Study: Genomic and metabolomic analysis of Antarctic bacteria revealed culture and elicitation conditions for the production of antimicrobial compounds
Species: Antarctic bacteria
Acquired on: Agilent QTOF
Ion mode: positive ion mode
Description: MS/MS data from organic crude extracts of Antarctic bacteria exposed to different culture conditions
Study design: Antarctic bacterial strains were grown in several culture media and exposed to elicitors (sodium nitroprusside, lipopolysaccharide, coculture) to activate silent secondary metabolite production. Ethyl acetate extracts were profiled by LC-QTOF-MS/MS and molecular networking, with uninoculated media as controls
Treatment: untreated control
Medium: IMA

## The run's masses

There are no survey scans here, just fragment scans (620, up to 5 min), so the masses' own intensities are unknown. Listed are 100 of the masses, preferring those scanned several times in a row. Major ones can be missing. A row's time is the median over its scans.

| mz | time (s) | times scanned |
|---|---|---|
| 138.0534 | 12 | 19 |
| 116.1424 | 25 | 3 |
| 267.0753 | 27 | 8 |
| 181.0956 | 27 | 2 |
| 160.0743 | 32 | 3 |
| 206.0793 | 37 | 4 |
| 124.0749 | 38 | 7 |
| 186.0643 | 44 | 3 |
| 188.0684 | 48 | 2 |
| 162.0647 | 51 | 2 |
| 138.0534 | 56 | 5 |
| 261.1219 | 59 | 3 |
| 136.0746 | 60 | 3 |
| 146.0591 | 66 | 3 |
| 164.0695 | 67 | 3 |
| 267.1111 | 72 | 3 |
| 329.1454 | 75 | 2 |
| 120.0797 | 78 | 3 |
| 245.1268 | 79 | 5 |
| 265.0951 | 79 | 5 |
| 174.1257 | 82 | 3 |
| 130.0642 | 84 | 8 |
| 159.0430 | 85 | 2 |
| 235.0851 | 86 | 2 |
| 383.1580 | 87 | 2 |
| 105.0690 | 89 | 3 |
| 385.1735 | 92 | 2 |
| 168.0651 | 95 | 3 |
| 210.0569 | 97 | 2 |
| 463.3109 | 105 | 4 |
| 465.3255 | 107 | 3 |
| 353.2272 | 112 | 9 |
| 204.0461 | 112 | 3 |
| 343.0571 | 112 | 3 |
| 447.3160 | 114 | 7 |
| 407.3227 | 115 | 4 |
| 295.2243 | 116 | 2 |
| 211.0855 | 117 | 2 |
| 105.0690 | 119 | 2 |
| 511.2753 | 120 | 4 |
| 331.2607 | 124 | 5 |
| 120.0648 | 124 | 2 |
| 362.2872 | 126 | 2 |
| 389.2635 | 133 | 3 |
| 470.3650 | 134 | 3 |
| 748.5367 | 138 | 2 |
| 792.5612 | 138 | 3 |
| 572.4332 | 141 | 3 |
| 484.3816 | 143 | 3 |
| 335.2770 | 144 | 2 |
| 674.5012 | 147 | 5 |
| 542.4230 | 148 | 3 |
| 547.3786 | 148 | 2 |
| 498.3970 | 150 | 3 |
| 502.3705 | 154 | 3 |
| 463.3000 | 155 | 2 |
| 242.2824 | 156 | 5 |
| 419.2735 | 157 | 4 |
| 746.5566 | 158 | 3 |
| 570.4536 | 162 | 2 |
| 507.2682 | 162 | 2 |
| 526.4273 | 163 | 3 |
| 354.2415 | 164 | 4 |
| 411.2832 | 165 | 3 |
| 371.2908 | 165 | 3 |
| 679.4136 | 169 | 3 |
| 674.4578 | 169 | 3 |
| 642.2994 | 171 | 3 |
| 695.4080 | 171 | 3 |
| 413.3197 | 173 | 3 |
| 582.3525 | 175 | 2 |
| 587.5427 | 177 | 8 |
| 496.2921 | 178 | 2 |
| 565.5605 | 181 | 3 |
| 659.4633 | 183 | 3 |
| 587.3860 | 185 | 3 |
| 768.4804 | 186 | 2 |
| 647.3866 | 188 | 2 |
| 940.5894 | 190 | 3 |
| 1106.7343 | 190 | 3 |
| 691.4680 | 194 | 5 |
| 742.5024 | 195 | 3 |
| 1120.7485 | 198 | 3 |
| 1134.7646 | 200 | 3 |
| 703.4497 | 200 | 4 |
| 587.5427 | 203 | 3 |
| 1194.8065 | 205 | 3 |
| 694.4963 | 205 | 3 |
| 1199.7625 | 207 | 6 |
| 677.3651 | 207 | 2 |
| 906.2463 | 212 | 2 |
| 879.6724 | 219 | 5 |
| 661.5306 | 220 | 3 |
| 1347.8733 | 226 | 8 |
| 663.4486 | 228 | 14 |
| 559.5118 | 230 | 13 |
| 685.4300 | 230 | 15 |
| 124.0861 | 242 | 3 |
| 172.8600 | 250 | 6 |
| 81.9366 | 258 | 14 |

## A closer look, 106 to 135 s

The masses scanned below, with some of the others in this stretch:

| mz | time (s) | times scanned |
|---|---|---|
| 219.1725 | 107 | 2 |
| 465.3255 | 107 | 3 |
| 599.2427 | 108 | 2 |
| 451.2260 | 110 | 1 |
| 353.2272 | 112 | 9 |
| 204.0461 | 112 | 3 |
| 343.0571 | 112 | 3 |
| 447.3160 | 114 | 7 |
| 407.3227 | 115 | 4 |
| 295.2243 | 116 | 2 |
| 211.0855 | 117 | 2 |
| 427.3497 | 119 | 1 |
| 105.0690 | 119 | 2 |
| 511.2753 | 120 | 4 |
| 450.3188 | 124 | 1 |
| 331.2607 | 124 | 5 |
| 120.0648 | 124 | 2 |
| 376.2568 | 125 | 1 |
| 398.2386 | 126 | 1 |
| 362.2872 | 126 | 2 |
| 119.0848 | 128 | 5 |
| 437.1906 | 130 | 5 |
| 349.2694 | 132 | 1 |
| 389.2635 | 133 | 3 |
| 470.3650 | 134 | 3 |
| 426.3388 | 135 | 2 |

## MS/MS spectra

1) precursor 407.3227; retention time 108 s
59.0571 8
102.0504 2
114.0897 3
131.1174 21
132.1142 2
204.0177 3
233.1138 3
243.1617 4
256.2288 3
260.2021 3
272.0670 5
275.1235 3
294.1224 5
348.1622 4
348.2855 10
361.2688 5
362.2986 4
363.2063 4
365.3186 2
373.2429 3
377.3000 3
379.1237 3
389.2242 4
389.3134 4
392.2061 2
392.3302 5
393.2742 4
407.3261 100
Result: Mass differences fit H2O to 389.3134. Low-mass fragments fit 132.1142 C5H14N3O+.

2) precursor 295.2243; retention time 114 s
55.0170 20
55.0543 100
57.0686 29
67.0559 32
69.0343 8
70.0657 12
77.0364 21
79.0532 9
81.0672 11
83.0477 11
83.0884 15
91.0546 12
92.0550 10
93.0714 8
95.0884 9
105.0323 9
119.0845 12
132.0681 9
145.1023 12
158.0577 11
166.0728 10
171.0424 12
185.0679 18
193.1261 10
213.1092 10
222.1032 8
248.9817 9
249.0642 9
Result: Low-mass fragments fit 91.0546 C7H7+, 70.0657 C4H8N+, 57.0686 C4H9+, 55.0543 C4H7+, 55.0170 C3H3O+.

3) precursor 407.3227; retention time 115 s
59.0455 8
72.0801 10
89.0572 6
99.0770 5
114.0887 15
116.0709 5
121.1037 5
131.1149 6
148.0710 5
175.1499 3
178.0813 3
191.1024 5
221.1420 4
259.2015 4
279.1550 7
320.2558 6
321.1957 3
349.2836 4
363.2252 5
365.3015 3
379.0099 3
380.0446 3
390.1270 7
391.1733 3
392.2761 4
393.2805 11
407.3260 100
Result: Low-mass fragments fit 116.0709 C5H10NO2+, 72.0801 C4H10N+.

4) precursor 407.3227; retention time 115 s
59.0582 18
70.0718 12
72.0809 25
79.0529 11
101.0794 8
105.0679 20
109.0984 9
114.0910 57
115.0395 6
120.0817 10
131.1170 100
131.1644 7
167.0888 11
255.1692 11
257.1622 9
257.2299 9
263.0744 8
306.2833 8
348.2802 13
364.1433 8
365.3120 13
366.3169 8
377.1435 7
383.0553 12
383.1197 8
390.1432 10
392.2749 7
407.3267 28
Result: Mass differences fit C2H2O to 365.3120. Low-mass fragments fit 72.0809 C4H10N+. Candidate ion formulas, none certain: C24H43N2O3+ 0.12.

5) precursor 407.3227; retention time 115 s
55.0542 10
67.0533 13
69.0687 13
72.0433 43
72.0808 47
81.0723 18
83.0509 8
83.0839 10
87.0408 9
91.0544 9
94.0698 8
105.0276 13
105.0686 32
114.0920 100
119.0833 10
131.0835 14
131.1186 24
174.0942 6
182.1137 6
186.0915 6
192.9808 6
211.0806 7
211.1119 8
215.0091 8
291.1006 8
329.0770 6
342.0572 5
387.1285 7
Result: Low-mass fragments fit 131.1186 C6H15N2O+, 91.0544 C7H7+, 83.0839 C6H11+, 72.0808 C4H10N+, 72.0433 C3H6NO+, 69.0687 C5H9+, 55.0542 C4H7+. Candidate ion formulas, none certain: C24H43N2O3+ 0.21.

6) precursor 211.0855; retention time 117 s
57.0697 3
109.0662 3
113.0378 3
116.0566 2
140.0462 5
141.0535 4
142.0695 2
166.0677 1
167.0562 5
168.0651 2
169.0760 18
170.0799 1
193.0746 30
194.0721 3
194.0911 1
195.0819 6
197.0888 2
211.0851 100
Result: Likely formula C13H10N2O ([M+H]+, ion C13H11N2O+). This scan alone may not settle the call.
Assigned peaks: 113.0378 C9H5+ loss of C4H6N2O; 169.0760 C11H9N2+ loss of C2H2O; 193.0746 C13H9N2+ loss of H2O; 211.0851 C13H11N2O+ precursor
Ranked candidates for C13H10N2O [M+H]+: 1-acetyl beta carboline, CC(=O)c1nccc2c1[nH]c1ccccc12 0.23; not listed 0.77

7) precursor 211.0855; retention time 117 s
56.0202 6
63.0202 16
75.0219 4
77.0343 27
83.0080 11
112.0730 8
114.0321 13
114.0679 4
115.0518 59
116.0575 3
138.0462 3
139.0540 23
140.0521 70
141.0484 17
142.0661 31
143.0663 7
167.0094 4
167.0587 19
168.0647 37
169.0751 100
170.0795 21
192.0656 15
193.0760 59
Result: The ion is C13H11N2O+. This scan alone may not settle the call. Some main peaks are unassigned, so the spectrum may be mixed.

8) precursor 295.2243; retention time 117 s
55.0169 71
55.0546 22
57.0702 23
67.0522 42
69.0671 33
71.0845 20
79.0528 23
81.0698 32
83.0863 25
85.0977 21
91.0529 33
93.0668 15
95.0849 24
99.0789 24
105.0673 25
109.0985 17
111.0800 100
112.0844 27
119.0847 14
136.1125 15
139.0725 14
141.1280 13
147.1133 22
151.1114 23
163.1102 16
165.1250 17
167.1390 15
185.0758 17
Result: The ion is C18H31O3+.
Assigned peaks: 55.0169 C3H3O+; 55.0546 C4H7+; 57.0702 C4H9+; 71.0845 C5H11+; 79.0528 C6H7+; 81.0698 C6H9+; 83.0863 C6H11+; 91.0529 C7H7+; 95.0849 C7H11+; 99.0789 C6H11O+; 111.0800 C7H11O+; 119.0847 C9H11+; 141.1280 C9H17O+; 151.1114 C10H15O+; 163.1102 C11H15O+

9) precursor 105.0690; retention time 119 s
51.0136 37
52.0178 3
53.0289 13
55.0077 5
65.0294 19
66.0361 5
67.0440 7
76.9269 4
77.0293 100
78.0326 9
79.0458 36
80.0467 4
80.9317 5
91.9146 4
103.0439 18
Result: Ion formula probably C8H9+. This scan alone may not settle the call. Some main peaks are unassigned, so the spectrum may be mixed.

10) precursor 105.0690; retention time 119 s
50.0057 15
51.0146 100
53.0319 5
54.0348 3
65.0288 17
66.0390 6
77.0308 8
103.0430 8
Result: Ion formula probably C8H9+. This scan alone may not settle the call. Some main peaks are unassigned, so the spectrum may be mixed.

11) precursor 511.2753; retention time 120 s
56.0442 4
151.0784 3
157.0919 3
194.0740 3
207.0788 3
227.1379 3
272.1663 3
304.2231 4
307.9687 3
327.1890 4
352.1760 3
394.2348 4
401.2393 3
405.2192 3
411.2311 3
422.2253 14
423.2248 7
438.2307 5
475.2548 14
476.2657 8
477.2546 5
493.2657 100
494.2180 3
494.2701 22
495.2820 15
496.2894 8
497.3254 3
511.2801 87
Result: Mass differences fit H2O to 493.2657, 2 H2O to 475.2548. Candidate ion formulas, none certain: C24H39N4O8+ 0.52. If right, neutral C24H38N4O8, [M+H]+. If C24H39N4O8+: fragment formulas: 493.2657 C24H37N4O7+, 475.2548 C24H35N4O6+, 423.2248 C20H31N4O6+, 422.2253 C21H32N3O6+.

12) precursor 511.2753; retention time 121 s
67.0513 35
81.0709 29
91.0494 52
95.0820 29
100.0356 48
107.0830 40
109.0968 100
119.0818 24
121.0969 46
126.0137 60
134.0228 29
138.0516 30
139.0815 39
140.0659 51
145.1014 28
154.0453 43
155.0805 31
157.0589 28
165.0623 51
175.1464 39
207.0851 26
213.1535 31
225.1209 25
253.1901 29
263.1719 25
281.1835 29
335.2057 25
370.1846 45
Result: Low-mass fragments fit 145.1014 C11H13+, 81.0709 C6H9+.

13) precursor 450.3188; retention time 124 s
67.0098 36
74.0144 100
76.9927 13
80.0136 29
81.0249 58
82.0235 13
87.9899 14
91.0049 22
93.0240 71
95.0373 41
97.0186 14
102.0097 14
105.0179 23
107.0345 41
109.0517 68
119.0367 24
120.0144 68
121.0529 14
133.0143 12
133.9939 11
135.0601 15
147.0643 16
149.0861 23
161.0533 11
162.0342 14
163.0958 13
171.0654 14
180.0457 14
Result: Ion formula probably C26H44NO5+.
Assigned peaks: 80.0136 C4H2NO+; 105.0179 C3H5O4+; 107.0345 C3H7O4+; 133.0143 C4H5O5+; 147.0643 C6H11O4+; 163.0958 C7H15O4+; 171.0654 C8H11O4+

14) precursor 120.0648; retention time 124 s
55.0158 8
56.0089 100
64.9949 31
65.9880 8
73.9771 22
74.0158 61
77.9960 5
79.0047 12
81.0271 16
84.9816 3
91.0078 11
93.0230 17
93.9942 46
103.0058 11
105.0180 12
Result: Ion formula probably C4H10NO3+. Some main peaks are unassigned, so the spectrum may be mixed.

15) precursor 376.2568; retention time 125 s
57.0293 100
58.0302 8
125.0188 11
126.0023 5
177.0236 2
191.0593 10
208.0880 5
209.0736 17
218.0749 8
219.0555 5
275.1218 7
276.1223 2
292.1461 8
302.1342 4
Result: The ion is C21H34N3O3+. This scan alone may not settle the call. Some main peaks are unassigned, so the spectrum may be mixed.

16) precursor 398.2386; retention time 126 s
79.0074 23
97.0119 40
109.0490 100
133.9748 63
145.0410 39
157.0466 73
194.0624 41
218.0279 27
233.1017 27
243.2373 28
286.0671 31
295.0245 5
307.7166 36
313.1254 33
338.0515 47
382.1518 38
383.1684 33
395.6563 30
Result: The ion is C21H33N3NaO3+. This ion alone may not settle the call.

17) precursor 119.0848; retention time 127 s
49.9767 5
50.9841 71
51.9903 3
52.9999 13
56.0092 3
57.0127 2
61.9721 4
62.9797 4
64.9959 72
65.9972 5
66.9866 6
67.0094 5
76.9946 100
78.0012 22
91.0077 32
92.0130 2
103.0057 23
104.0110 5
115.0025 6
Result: The ion is C9H11+. This scan alone may not settle the call. Some main peaks are unassigned, so the spectrum may be mixed.

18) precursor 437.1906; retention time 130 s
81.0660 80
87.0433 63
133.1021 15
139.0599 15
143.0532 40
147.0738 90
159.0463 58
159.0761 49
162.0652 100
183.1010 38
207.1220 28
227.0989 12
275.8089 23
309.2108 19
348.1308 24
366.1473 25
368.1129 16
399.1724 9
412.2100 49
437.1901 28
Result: Ion formula probably C24H30NaO6+. This ion alone may not settle the call.
Assigned peaks: 87.0433 C4H7O2+; 133.1021 C10H13+; 139.0599 C4H11O5+; 159.0761 C9H12NaO+; 183.1010 C10H15O3+; 207.1220 C9H19O5+; 399.1724 C21H28NaO6+ loss of C3H2; 437.1901 C24H30NaO6+ precursor

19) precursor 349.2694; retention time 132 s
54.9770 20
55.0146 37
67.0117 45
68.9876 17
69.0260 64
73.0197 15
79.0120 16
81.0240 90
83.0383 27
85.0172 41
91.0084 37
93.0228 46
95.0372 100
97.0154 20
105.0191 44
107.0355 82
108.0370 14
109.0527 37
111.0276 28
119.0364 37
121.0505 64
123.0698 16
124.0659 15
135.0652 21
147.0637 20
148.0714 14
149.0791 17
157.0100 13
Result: Ion formula probably C20H38NaO3+. This ion alone may not settle the call. Some main peaks are unassigned, so the spectrum may be mixed.

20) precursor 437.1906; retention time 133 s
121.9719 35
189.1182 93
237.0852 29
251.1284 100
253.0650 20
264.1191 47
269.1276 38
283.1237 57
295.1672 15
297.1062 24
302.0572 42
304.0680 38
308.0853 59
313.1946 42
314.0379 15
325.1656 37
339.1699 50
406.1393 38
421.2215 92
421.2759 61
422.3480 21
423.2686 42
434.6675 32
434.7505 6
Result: Ion formula probably C24H30NaO6+. This ion alone may not settle the call.

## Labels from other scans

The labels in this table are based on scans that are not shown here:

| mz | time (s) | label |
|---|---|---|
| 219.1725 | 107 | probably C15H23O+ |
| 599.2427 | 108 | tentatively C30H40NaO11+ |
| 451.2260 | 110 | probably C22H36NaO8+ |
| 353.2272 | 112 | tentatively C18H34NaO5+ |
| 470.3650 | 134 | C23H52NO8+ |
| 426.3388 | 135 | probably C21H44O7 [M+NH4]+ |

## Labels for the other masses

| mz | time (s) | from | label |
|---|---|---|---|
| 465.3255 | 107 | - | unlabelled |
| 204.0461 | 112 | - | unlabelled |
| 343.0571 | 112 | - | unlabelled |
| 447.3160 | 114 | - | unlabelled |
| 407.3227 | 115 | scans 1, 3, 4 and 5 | unlabelled |
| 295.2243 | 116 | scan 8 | C18H31O3+ |
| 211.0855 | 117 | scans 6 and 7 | probably C13H10N2O [M+H]+ |
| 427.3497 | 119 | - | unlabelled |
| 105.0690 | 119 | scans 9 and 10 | tentatively C8H9+ (the spectrum may be mixed) |
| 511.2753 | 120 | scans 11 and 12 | unlabelled |
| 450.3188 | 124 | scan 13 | tentatively C26H44NO5+ |
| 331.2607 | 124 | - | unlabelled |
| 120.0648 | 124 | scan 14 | tentatively C4H10NO3+ (the spectrum may be mixed) |
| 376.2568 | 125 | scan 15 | probably C21H34N3O3+ (the spectrum may be mixed) |
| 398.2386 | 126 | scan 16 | probably C21H33N3NaO3+ |
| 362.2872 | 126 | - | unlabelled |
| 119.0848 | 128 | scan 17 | probably C9H11+ (the spectrum may be mixed) |
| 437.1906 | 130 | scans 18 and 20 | tentatively C24H30NaO6+ |
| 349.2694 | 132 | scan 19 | tentatively C20H38NaO3+ (the spectrum may be mixed) |
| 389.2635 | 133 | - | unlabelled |